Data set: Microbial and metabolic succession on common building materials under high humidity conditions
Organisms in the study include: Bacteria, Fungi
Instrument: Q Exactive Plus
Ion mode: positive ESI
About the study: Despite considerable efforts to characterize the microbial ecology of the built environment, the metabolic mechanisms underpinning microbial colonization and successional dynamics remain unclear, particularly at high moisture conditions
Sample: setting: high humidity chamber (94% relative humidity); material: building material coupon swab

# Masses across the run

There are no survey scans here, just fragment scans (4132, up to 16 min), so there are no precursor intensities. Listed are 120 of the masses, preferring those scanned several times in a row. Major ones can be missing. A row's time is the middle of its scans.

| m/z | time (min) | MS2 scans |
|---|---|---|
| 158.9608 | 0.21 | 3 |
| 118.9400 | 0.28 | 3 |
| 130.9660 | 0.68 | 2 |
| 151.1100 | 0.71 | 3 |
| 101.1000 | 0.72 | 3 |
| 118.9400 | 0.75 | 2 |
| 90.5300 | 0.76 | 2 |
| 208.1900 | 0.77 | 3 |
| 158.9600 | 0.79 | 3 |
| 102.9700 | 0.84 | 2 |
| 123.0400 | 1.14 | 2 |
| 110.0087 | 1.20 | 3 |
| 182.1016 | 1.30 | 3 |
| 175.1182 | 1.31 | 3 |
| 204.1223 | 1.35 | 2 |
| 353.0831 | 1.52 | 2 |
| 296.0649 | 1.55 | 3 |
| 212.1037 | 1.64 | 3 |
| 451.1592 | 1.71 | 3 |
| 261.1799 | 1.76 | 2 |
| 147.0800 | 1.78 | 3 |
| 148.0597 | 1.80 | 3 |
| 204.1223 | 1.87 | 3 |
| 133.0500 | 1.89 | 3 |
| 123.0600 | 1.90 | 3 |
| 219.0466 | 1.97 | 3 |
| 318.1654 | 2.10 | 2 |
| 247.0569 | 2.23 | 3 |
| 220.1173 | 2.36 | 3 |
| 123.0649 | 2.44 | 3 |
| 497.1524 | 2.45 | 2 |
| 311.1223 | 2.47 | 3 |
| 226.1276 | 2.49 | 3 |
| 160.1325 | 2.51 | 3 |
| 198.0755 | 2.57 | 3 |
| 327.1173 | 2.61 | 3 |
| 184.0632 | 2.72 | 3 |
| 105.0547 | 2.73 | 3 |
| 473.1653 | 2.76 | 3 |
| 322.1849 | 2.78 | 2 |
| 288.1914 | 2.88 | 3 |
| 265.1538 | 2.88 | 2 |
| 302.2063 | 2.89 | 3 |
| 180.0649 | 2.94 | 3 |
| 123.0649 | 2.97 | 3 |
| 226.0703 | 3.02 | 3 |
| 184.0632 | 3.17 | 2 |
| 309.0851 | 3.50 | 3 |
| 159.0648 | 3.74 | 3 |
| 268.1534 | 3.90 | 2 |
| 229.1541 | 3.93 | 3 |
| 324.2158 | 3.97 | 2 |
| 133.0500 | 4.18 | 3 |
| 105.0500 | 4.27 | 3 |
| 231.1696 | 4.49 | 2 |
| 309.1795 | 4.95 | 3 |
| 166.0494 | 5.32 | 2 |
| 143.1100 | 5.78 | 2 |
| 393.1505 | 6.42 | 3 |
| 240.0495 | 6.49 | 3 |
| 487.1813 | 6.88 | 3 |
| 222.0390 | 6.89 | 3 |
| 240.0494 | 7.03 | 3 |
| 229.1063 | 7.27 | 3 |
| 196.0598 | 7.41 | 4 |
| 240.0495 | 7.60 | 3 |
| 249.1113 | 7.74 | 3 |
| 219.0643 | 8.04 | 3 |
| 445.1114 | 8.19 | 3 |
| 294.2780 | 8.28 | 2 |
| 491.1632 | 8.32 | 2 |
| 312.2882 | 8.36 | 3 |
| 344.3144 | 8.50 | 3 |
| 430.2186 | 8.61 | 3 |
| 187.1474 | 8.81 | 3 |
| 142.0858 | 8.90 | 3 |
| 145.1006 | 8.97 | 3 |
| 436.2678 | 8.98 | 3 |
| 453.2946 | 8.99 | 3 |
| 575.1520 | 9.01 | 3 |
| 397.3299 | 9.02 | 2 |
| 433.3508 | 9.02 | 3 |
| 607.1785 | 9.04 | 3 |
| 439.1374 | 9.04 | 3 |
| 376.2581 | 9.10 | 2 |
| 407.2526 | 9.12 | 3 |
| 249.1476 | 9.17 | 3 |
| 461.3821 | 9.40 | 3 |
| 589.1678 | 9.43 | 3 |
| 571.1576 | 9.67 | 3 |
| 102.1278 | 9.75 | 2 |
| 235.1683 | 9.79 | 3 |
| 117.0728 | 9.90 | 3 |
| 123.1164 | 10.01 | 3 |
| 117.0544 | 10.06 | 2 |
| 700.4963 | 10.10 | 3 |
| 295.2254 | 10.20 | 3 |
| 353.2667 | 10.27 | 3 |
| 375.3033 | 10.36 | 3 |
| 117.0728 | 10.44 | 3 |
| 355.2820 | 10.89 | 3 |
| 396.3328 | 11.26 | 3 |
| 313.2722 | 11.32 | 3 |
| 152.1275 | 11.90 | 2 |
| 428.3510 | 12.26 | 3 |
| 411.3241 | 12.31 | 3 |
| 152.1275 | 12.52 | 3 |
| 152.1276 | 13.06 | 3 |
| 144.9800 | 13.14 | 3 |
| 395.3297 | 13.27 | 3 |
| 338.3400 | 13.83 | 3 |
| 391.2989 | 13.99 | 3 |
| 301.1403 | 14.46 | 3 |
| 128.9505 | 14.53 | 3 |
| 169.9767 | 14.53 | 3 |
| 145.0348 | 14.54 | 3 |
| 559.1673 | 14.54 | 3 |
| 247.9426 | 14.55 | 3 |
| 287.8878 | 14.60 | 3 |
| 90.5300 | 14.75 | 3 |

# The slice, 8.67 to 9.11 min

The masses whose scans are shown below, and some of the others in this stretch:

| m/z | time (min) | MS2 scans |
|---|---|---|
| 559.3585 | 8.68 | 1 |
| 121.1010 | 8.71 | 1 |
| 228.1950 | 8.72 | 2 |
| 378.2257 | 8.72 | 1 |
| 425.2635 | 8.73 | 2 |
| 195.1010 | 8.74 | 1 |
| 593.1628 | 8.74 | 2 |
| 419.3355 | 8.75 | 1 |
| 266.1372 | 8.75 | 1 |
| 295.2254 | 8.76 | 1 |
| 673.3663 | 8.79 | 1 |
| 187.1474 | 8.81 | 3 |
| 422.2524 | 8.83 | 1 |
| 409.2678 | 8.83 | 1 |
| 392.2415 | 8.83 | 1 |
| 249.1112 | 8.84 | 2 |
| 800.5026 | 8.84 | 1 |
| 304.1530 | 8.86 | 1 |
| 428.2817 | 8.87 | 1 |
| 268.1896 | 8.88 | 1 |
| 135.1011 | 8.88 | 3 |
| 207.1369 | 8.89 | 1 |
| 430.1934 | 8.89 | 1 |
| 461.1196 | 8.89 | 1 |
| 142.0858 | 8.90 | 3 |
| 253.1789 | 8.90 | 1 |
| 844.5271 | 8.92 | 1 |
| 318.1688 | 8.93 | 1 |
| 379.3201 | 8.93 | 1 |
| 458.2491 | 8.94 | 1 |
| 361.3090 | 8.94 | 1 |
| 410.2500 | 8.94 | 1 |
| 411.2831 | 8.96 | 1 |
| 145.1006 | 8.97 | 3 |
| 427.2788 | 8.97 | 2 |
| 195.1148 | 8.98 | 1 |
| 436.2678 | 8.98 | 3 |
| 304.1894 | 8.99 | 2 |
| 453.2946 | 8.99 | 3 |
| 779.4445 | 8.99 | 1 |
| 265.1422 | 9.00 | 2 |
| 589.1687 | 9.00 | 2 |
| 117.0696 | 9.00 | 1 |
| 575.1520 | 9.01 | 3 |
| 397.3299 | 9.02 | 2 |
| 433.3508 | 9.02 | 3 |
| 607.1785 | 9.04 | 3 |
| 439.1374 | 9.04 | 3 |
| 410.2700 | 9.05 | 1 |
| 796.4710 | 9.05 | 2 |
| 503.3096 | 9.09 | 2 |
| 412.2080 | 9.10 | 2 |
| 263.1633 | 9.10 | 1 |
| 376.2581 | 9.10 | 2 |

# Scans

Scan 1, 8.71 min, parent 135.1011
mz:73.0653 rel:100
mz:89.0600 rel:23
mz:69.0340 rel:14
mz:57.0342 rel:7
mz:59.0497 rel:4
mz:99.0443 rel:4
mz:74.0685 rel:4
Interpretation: [M+H]+ of C6H14O3, probably 2-(2-Ethoxyethoxy)ethanol, CCOCCOCCO. (p = 0.77). Likely class: Organooxygen compounds.
Assigned peaks: m/z 89.0600 C4H9O2+ loss of C2H6O; m/z 73.0653 C4H9O+ (*CCOCC); m/z 69.0340 C4H5O+; m/z 57.0342 C3H5O+
Possible structures for C6H14O3 [M+H]+ (probability): 2-(2-Ethoxyethoxy)ethanol, CCOCCOCCO, p=0.77; other, p=0.23

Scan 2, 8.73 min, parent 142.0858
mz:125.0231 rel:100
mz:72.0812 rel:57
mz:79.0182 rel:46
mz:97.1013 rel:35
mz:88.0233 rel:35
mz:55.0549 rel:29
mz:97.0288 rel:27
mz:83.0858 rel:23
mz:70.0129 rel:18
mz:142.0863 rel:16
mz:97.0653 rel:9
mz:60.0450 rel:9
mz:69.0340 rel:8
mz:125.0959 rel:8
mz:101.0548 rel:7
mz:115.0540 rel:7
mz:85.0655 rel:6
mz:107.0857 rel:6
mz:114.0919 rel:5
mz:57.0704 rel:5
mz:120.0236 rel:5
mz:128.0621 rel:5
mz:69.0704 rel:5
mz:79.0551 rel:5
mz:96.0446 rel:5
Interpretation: Composition C7H12NO2+; not identified further.

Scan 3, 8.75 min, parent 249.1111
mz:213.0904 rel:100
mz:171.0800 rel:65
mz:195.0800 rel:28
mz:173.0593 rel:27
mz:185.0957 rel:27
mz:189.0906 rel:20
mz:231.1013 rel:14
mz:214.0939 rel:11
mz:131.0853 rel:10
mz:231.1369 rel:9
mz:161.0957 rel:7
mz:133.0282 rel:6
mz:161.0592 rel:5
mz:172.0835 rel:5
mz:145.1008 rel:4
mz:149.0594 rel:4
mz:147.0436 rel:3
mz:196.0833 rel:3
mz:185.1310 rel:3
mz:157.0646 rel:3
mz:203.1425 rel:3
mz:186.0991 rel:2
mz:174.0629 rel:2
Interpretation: Likely formula C14H16O4 ([M+H]+, ion C14H17O4+). (p = 0.98). Likely class: Benzopyrans.
Assigned peaks: m/z 231.1013 C14H15O3+ loss of H2O; m/z 213.0904 C14H13O2+ loss of 2 H2O; m/z 195.0800 C14H11O+ loss of 3 H2O; m/z 189.0906 C12H13O2+ loss of C2H4O2; m/z 185.0957 C13H13O+ loss of CH2O2 + H2O; m/z 173.0593 C11H9O2+ loss of C3H8O2; m/z 171.0800 C12H11O+ loss of C2H6O3; m/z 161.0957 C11H13O+ loss of C3H4O3; m/z 161.0592 C10H9O2+ loss of C4H8O2; m/z 133.0282 C8H5O2+; m/z 131.0853 C10H11+

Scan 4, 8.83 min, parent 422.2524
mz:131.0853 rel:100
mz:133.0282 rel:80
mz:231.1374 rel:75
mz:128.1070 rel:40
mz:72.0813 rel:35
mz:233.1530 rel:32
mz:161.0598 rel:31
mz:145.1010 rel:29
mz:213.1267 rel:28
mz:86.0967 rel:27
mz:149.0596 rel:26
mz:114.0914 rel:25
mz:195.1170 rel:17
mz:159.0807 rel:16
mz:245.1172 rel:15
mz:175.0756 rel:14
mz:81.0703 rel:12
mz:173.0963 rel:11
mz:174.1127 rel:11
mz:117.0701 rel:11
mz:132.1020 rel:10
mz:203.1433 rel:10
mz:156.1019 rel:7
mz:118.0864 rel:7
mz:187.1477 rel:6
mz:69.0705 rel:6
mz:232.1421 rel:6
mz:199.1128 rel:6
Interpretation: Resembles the [M+H]+ spectrum of Berkedrimane B (CC(=O)NC(C(=O)OC1CCC(C)(C)C2CC=C3C(=O)OCC3(O)C12C)C(C)C, m/z 408.2381); the precursor differs by +CH2. That gives C23H35NO6 ([M+H]+). The formula is firmer than the structure.
Assigned peaks: m/z 231.1374 C15H19O2+; m/z 213.1267 C15H17O+; m/z 203.1433 C14H19O+; m/z 195.1170 C15H15+; m/z 187.1477 C14H19+; m/z 175.0756 C11H11O2+; m/z 174.1127 C8H16NO3+; m/z 173.0963 C12H13O+; m/z 161.0598 C10H9O2+; m/z 159.0807 C11H11O+; m/z 156.1019 C8H14NO2+; m/z 149.0596 C9H9O2+; m/z 145.1010 C11H13+; m/z 133.0282 C8H5O2+; m/z 132.1020 C6H14NO2+; m/z 131.0853 C10H11+; m/z 128.1070 C7H14NO+; m/z 118.0864 C5H12NO2+; m/z 117.0701 C9H9+; m/z 114.0914 C6H12NO+; m/z 86.0967 C5H12N+; m/z 72.0813 C4H10N+

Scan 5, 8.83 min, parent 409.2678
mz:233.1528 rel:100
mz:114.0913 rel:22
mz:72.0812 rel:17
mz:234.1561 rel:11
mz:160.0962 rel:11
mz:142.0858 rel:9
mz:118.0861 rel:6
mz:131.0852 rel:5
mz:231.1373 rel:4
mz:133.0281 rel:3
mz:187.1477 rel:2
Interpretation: Likely formula C22H33NO5 ([M+NH4]+, ion C22H37N2O5+). (p = 0.99).
Assigned peaks: m/z 233.1528 C15H21O2+; m/z 231.1373 C15H19O2+; m/z 160.0962 C7H14NO3+; m/z 142.0858 C7H12NO2+; m/z 131.0852 C10H11+; m/z 118.0861 C5H12NO2+; m/z 114.0913 C6H12NO+; m/z 72.0812 C4H10N+
Possible structures for C22H33NO5 [M+NH4]+ (probability): Purpuride, CC(=O)NC(C(=O)OC1CCC(C)(C)C2CCC3=C(COC3=O)C12C)C(C)C, p=0.24; other, p=0.76

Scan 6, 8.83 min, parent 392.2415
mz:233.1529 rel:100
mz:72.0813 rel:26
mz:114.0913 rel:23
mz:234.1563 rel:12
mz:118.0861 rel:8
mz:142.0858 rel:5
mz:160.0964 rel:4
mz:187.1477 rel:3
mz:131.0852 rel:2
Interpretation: Elutes with scan 5, and together they fit one molecule, C22H33NO5, as [M+NH4]+ there and [M+H]+ here. [M+H]+ of C22H33NO5; best candidate, uncertain: Berkedrimane A, CC(=O)NC(C(=O)OC1CCC(C)(C)C2CC=C3C(=O)OCC3C12C)C(C)C. (p = 0.58). Likely class: Naphthofurans.
Assigned peaks: m/z 233.1529 C15H21O2+; m/z 142.0858 C7H12NO2+; m/z 118.0861 C5H12NO2+; m/z 114.0913 C6H12NO+; m/z 72.0813 C4H10N+
Possible structures for C22H33NO5 [M+H]+ (probability): Berkedrimane A, CC(=O)NC(C(=O)OC1CCC(C)(C)C2CC=C3C(=O)OCC3C12C)C(C)C, p=0.58; other, p=0.42

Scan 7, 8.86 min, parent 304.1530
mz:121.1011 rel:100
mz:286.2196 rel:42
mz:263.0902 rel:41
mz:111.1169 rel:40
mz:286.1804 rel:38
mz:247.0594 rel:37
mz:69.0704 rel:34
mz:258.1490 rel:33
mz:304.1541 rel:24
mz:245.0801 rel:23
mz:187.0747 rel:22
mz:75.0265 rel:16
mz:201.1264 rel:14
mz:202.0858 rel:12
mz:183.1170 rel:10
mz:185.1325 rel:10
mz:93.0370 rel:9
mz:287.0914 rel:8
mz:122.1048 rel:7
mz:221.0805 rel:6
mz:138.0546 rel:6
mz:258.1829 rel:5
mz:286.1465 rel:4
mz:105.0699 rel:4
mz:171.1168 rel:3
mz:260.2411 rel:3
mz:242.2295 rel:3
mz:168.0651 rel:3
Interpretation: Composition C17H22NO4+; not identified further. (p = 0.97).
Assigned peaks: m/z 304.1541 precursor; m/z 258.1490 C16H20NO2+ loss of CH2O2; m/z 245.0801 C14H13O4+ loss of C3H9N; m/z 221.0805 C12H13O4+ loss of C5H9N; m/z 202.0858 C12H12NO2+; m/z 201.1264 C14H17O+; m/z 187.0747 C12H11O2+; m/z 185.1325 C14H17+; m/z 183.1170 C14H15+; m/z 138.0546 C7H8NO2+; m/z 121.1011 C9H13+; m/z 111.1169 C8H15+; m/z 69.0704 C5H9+

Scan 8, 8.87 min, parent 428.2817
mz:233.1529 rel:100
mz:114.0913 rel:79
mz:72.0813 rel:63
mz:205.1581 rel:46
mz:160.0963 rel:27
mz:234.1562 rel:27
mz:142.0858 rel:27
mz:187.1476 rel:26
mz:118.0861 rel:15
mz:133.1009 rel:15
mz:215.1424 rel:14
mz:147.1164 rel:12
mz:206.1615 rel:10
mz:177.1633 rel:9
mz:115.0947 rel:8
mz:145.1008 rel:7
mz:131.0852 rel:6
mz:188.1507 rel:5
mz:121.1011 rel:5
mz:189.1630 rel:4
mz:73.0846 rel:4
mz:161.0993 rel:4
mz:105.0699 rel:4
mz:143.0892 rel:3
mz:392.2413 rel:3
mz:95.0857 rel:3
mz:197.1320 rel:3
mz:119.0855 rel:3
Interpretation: Candidate ion formulas, none certain: C23H42NO4S+, score 0.70; C19H42NO9+, score 0.11. The first would be C23H41NO4S as [M+H]+. If C23H42NO4S+: assigned ions: 233.1529 C15H21O2+, 215.1424 C15H19O+, 205.1581 C14H21O+, 187.1476 C14H19+, 177.1633 C13H21+, 160.0963 C7H14NO3+, 147.1164 C11H15+, 145.1008 C11H13+, 142.0858 C7H12NO2+, 133.1009 C10H13+, 131.0852 C10H11+, 121.1011 C9H13+, 118.0861 C5H12NO2+, 114.0913 C6H12NO+, 72.0813 C4H10N+.

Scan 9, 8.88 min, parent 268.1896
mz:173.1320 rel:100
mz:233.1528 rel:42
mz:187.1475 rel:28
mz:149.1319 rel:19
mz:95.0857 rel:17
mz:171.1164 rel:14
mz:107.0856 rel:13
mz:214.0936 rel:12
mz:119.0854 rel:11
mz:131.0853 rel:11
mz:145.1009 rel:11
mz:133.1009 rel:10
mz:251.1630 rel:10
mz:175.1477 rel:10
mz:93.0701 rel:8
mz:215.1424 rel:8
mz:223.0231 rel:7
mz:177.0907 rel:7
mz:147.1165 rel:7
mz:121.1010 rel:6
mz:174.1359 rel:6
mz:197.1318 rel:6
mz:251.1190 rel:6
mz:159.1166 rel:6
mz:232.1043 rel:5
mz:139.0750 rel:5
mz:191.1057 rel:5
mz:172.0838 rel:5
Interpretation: Likely formula C15H22O3 ([M+NH4]+, ion C15H26NO3+). (p = 0.96).
Assigned peaks: m/z 251.1630 C15H23O3+ loss of NH3; m/z 233.1528 C15H21O2+ loss of H2O + NH3; m/z 215.1424 C15H19O+ loss of 2 H2O + NH3; m/z 197.1318 C15H17+; m/z 191.1057 C12H15O2+; m/z 187.1475 C14H19+; m/z 175.1477 C13H19+ loss of C2H7NO3; m/z 173.1320 C13H17+; m/z 171.1164 C13H15+; m/z 159.1166 C12H15+; m/z 149.1319 C11H17+; m/z 147.1165 C11H15+; m/z 145.1009 C11H13+; m/z 139.0750 C8H11O2+; m/z 133.1009 C10H13+; m/z 131.0853 C10H11+; m/z 121.1010 C9H13+; m/z 119.0854 C9H11+; m/z 107.0856 C8H11+; m/z 95.0857 C7H11+; m/z 93.0701 C7H9+

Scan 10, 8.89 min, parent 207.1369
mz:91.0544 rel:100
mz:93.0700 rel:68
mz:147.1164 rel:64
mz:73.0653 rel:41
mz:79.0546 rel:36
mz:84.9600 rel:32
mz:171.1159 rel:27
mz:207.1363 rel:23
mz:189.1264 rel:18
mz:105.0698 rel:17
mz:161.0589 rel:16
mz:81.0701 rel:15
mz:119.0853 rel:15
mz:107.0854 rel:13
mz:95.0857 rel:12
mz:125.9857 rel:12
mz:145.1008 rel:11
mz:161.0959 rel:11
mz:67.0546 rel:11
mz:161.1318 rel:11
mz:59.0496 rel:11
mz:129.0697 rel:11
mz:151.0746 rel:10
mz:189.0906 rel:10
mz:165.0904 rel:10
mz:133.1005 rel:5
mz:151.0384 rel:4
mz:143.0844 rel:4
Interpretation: Composition C13H19O2+; not identified further. (p = 1.00).
Assigned peaks: m/z 207.1363 precursor; m/z 189.1264 C13H17O+ loss of H2O; m/z 171.1159 C13H15+ loss of 2 H2O; m/z 165.0904 C10H13O2+ loss of C3H6; m/z 161.1318 C12H17+ loss of CH2O2; m/z 161.0959 C11H13O+ loss of C2H6O; m/z 151.0746 C9H11O2+ loss of C4H8; m/z 147.1164 C11H15+ loss of C2H4O2; m/z 145.1008 C11H13+ loss of C2H6O2; m/z 133.1005 C10H13+ loss of C3H6O2; m/z 129.0697 C10H9+; m/z 119.0853 C9H11+ loss of C4H8O2; m/z 107.0854 C8H11+; m/z 105.0698 C8H9+; m/z 95.0857 C7H11+; m/z 93.0700 C7H9+; m/z 91.0544 C7H7+; m/z 81.0701 C6H9+; m/z 79.0546 C6H7+; m/z 73.0653 C4H9O+; m/z 67.0546 C5H7+; m/z 59.0496 C3H7O+

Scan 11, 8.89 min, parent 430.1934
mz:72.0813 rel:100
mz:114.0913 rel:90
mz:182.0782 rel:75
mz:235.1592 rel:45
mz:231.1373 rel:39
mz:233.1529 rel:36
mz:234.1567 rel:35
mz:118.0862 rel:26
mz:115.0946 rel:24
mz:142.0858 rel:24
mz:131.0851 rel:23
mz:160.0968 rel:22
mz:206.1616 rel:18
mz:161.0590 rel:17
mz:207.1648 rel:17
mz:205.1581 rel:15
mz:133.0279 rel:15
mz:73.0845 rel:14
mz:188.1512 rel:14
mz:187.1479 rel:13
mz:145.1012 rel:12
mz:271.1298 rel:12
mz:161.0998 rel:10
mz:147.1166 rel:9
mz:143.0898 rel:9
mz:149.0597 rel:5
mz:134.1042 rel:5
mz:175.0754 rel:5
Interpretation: Fragments with one fitting formula: 160.0968 C7H14NO3+, 147.1166 C11H15+, 145.1012 C11H13+, 131.0851 C10H11+, 118.0862 C5H12NO2+, 114.0913 C6H12NO+, 72.0813 C4H10N+.

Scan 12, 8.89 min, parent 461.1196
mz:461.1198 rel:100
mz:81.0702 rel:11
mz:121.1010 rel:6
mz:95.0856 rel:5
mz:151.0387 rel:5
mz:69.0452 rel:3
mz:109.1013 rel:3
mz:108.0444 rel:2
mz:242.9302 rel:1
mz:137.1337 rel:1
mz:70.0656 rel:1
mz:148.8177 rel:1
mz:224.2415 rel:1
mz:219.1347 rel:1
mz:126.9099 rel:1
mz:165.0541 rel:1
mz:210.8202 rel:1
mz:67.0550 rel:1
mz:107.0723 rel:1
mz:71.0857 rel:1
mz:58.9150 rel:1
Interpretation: Fragments with one fitting formula: 121.1010 C9H13+, 109.1013 C8H13+, 108.0444 C6H6NO+, 95.0856 C7H11+, 81.0702 C6H9+, 71.0857 C5H11+, 70.0656 C4H8N+, 69.0452 C3H5N2+.

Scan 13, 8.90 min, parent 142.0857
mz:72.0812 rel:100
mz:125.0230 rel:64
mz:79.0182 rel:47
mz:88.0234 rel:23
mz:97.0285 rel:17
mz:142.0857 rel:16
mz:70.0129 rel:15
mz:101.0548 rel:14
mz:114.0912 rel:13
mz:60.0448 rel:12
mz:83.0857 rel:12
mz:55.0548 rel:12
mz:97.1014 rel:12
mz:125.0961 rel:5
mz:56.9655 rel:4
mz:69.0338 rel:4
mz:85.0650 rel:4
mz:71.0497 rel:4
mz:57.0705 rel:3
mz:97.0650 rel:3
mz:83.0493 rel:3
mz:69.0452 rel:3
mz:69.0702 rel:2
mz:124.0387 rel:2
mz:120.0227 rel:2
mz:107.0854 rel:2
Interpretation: Composition C7H12NO2+; not identified further. (p = 0.98).
Assigned peaks: m/z 142.0857 precursor; m/z 114.0912 C6H12NO+ loss of CO; m/z 97.0285 C5H5O2+ loss of C2H7N; m/z 83.0857 C6H11+ loss of CHNO2; m/z 79.0182 C5H3O+; m/z 72.0812 C4H10N+ loss of C3H2O2; m/z 60.0448 C2H6NO+ loss of C5H6O; m/z 55.0548 C4H7+ loss of C3H5NO2

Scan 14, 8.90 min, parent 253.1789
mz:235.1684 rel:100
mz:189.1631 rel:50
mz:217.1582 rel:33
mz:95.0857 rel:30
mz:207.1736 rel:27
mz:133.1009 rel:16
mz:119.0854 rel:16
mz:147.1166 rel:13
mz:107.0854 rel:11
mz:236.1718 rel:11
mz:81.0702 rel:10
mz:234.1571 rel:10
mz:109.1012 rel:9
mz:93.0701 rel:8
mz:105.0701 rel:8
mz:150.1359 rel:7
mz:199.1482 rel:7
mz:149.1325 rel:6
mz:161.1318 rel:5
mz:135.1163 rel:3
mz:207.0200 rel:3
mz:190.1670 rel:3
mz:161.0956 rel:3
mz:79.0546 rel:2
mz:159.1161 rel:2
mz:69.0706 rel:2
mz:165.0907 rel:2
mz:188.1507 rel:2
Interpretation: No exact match. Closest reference: Valerenic acid, CC(=CC1CCC(C)C2CCC(C)=C12)C(=O)O ([M+H]+ 235.1693), shifted by +18.0106 (+H2O). Ion formula C15H25O3+. The scaffold is a hypothesis.
Assigned peaks: m/z 235.1684 C15H23O2+ loss of H2O; m/z 217.1582 C15H21O+ loss of 2 H2O; m/z 207.1736 C14H23O+ loss of CH2O2; m/z 199.1482 C15H19+ loss of 3 H2O; m/z 189.1631 C14H21+ loss of CH2O2 + H2O; m/z 165.0907 C10H13O2+ loss of C5H12O; m/z 161.1318 C12H17+ loss of C3H8O3; m/z 159.1161 C12H15+; m/z 149.1325 C11H17+; m/z 147.1166 C11H15+; m/z 135.1163 C10H15+; m/z 133.1009 C10H13+; m/z 119.0854 C9H11+; m/z 109.1012 C8H13+; m/z 107.0854 C8H11+; m/z 105.0701 C8H9+; m/z 95.0857 C7H11+; m/z 93.0701 C7H9+; m/z 81.0702 C6H9+

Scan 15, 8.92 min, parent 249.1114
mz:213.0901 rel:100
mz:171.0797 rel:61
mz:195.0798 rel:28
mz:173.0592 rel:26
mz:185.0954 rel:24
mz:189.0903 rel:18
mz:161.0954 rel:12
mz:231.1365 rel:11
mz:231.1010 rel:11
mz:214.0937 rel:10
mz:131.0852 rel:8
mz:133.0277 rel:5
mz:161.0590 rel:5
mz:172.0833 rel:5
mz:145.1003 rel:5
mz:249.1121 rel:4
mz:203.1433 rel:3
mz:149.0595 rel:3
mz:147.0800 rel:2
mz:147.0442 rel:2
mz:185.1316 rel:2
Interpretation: Likely formula C14H16O4 ([M+H]+, ion C14H17O4+). (p = 0.98). Likely class: Benzopyrans.
Assigned peaks: m/z 249.1121 precursor; m/z 231.1010 C14H15O3+ loss of H2O; m/z 213.0901 C14H13O2+ loss of 2 H2O; m/z 195.0798 C14H11O+ loss of 3 H2O; m/z 189.0903 C12H13O2+ loss of C2H4O2; m/z 185.0954 C13H13O+ loss of CH2O2 + H2O; m/z 173.0592 C11H9O2+ loss of C3H8O2; m/z 171.0797 C12H11O+ loss of C2H6O3; m/z 161.0954 C11H13O+ loss of C3H4O3; m/z 161.0590 C10H9O2+ loss of C4H8O2; m/z 145.1003 C11H13+; m/z 133.0277 C8H5O2+; m/z 131.0852 C10H11+

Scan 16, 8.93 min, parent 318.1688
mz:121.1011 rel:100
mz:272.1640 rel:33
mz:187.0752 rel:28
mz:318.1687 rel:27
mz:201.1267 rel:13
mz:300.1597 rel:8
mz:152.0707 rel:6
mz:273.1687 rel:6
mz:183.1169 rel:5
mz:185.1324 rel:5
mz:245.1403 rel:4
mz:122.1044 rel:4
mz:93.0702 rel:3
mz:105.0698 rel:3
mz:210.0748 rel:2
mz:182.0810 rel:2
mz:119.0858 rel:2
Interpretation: Composition C18H24NO4+; not identified further. (p = 0.99).
Assigned peaks: m/z 318.1687 precursor; m/z 300.1597 C18H22NO3+ loss of H2O; m/z 272.1640 C17H22NO2+ loss of CH2O2; m/z 201.1267 C14H17O+; m/z 187.0752 C12H11O2+; m/z 185.1324 C14H17+; m/z 183.1169 C14H15+; m/z 152.0707 C8H10NO2+; m/z 121.1011 C9H13+

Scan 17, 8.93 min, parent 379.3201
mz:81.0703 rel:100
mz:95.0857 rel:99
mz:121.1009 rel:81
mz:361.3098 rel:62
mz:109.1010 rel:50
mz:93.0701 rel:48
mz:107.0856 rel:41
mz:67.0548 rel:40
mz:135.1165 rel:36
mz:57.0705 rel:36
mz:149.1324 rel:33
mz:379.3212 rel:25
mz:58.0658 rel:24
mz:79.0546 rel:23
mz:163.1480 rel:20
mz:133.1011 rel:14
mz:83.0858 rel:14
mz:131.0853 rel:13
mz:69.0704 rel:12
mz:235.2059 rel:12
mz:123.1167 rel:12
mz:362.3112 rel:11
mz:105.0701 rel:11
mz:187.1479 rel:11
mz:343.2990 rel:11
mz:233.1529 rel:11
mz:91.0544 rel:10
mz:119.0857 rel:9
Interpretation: Composition C24H43O3+; not identified further. (p = 0.98).
Assigned peaks: m/z 379.3212 precursor; m/z 361.3098 C24H41O2+ loss of H2O; m/z 343.2990 C24H39O+ loss of 2 H2O; m/z 235.2059 C16H27O+; m/z 187.1479 C14H19+; m/z 163.1480 C12H19+; m/z 149.1324 C11H17+; m/z 135.1165 C10H15+; m/z 133.1011 C10H13+; m/z 131.0853 C10H11+; m/z 123.1167 C9H15+; m/z 121.1009 C9H13+; m/z 119.0857 C9H11+; m/z 109.1010 C8H13+; m/z 107.0856 C8H11+; m/z 105.0701 C8H9+; m/z 95.0857 C7H11+; m/z 93.0701 C7H9+; m/z 91.0544 C7H7+; m/z 83.0858 C6H11+; m/z 81.0703 C6H9+; m/z 79.0546 C6H7+; m/z 69.0704 C5H9+; m/z 67.0548 C5H7+; m/z 57.0705 C4H9+

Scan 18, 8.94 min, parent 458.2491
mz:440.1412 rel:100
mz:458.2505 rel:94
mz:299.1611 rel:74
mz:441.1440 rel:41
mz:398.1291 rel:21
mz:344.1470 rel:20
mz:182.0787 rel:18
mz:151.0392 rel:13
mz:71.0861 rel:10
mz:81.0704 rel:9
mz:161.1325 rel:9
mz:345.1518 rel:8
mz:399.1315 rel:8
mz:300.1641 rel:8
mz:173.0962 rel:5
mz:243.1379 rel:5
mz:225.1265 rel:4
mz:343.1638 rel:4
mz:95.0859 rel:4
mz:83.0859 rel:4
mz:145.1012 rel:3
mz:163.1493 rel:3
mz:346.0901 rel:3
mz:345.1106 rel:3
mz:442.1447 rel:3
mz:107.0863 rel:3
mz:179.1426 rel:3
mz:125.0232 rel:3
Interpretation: Composition C24H37NNaO6+; not identified further. Another ion of the same compound would help confirm this.

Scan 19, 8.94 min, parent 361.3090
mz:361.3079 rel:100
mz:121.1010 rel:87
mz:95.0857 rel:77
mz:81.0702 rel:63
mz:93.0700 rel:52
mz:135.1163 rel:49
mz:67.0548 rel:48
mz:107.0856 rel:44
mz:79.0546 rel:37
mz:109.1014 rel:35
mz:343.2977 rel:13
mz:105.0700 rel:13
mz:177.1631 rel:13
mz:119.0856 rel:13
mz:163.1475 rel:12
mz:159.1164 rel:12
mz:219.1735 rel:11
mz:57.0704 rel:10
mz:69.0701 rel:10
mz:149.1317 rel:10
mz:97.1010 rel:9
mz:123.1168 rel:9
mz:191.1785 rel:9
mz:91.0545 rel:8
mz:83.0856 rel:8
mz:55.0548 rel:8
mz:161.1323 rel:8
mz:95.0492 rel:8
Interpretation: Composition C24H41O2+; not identified further. (p = 1.00). Likely class: Fatty Acyls.
Assigned peaks: m/z 361.3079 precursor; m/z 343.2977 C24H39O+ loss of H2O; m/z 219.1735 C15H23O+; m/z 191.1785 C14H23+; m/z 177.1631 C13H21+; m/z 163.1475 C12H19+; m/z 161.1323 C12H17+; m/z 159.1164 C12H15+; m/z 149.1317 C11H17+; m/z 135.1163 C10H15+; m/z 123.1168 C9H15+; m/z 121.1010 C9H13+; m/z 119.0856 C9H11+; m/z 109.1014 C8H13+; m/z 107.0856 C8H11+; m/z 105.0700 C8H9+; m/z 97.1010 C7H13+; m/z 95.0857 C7H11+; m/z 95.0492 C6H7O+; m/z 93.0700 C7H9+; m/z 91.0545 C7H7+; m/z 83.0856 C6H11+; m/z 81.0702 C6H9+; m/z 79.0546 C6H7+; m/z 69.0701 C5H9+; m/z 67.0548 C5H7+; m/z 57.0704 C4H9+; m/z 55.0548 C4H7+

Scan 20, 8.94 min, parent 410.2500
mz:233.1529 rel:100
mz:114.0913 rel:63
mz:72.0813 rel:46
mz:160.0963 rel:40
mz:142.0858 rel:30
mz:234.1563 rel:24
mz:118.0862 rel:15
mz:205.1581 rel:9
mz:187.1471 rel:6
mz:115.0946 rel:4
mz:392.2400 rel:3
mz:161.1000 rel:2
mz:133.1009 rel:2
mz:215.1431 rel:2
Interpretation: Fragments with one fitting formula: 118.0862 C5H12NO2+, 114.0913 C6H12NO+, 72.0813 C4H10N+.

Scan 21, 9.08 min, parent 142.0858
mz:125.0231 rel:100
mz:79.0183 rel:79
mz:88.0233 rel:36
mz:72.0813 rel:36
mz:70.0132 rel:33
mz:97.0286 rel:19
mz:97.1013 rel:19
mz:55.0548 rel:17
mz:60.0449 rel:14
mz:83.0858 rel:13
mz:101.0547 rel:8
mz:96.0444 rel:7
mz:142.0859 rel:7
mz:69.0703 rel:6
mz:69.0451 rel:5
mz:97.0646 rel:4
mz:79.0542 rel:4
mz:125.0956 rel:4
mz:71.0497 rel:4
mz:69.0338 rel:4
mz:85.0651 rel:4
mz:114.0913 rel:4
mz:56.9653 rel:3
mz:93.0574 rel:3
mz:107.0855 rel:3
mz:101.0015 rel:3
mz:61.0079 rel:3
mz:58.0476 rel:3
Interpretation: Composition C7H12NO2+; not identified further.

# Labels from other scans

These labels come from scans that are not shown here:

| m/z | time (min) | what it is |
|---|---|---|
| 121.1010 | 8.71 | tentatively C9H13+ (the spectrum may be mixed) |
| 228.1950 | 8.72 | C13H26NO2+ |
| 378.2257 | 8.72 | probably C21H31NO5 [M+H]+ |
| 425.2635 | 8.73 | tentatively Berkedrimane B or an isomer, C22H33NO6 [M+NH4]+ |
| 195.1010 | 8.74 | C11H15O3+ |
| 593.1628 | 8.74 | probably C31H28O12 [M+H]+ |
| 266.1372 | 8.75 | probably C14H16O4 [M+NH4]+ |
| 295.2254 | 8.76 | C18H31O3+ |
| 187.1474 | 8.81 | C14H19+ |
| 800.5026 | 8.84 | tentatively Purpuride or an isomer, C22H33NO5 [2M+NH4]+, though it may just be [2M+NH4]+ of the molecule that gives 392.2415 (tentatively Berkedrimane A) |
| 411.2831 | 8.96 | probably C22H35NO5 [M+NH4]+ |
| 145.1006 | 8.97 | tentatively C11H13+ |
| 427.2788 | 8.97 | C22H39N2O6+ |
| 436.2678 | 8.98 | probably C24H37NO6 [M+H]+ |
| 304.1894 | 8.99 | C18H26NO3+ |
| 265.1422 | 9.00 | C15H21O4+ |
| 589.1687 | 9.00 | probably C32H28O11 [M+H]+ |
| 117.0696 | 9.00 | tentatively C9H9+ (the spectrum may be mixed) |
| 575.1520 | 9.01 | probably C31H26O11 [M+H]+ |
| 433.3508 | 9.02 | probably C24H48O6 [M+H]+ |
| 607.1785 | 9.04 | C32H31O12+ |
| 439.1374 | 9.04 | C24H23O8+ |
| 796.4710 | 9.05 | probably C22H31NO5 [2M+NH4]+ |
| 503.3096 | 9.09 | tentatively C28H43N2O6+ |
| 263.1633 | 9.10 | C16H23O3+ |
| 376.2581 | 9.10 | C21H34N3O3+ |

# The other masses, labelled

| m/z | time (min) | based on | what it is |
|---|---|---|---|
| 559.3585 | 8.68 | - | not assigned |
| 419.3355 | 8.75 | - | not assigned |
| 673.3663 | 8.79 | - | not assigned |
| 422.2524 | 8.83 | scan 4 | probably C23H35NO6 [M+H]+ |
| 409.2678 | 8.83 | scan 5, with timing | probably [M+NH4]+ of the molecule that gives 392.2415 (tentatively Berkedrimane A) |
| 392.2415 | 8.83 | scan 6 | tentatively Berkedrimane A, C22H33NO5 [M+H]+ |
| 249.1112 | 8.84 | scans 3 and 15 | probably C14H16O4 [M+H]+ |
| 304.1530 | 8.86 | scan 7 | C17H22NO4+ |
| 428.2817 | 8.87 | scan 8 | not assigned |
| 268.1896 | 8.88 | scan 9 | probably C15H22O3 [M+NH4]+ |
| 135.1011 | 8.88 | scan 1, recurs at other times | likely 2-(2-Ethoxyethoxy)ethanol, C6H14O3 [M+H]+, usually a lab contaminant (perhaps background, or a peak's tail) |
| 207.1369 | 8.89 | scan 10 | C13H19O2+ |
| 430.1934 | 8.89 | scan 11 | not assigned |
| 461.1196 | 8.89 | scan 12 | not assigned |
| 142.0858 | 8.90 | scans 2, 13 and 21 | probably C7H12NO2+ |
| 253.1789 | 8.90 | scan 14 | C15H25O3+ |
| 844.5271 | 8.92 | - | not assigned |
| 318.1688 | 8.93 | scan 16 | C18H24NO4+ |
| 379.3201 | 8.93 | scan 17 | C24H43O3+ |
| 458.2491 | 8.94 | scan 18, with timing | probably [M+Na]+ of the molecule that gives 436.2678 (C24H37NO6) |
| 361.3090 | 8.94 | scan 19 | C24H41O2+ |
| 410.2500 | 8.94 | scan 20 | not assigned |
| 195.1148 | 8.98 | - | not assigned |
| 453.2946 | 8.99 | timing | probably [M+NH4]+ of the molecule that gives 436.2678 (C24H37NO6) |
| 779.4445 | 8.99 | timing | probably [2M+H]+ of the molecule that gives 796.4710 (C22H31NO5) |
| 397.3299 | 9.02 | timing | probably [M+H-2H2O]+ of the molecule that gives 433.3508 (C24H48O6) |
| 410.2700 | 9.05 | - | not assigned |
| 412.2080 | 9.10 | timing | probably [M+Na]+ of the molecule that gives 796.4710 (C22H31NO5) |

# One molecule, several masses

- At 8.83 min, 2 masses probably come from one molecule, tentatively Berkedrimane A (C22H33NO5): 392.2415 [M+H]+ and 409.2678 [M+NH4]+.
- At 8.98 min, 3 masses probably come from one molecule, C24H37NO6: 436.2678 [M+H]+, 458.2491 [M+Na]+ and 453.2946 [M+NH4]+.
- At 9.02 min, 2 masses probably come from one molecule, C24H48O6: 433.3508 [M+H]+ and 397.3299 [M+H-2H2O]+.
- At 9.05 min, 3 masses probably come from one molecule, C22H31NO5: 796.4710 [2M+NH4]+, 412.2080 [M+Na]+ and 779.4445 [2M+H]+.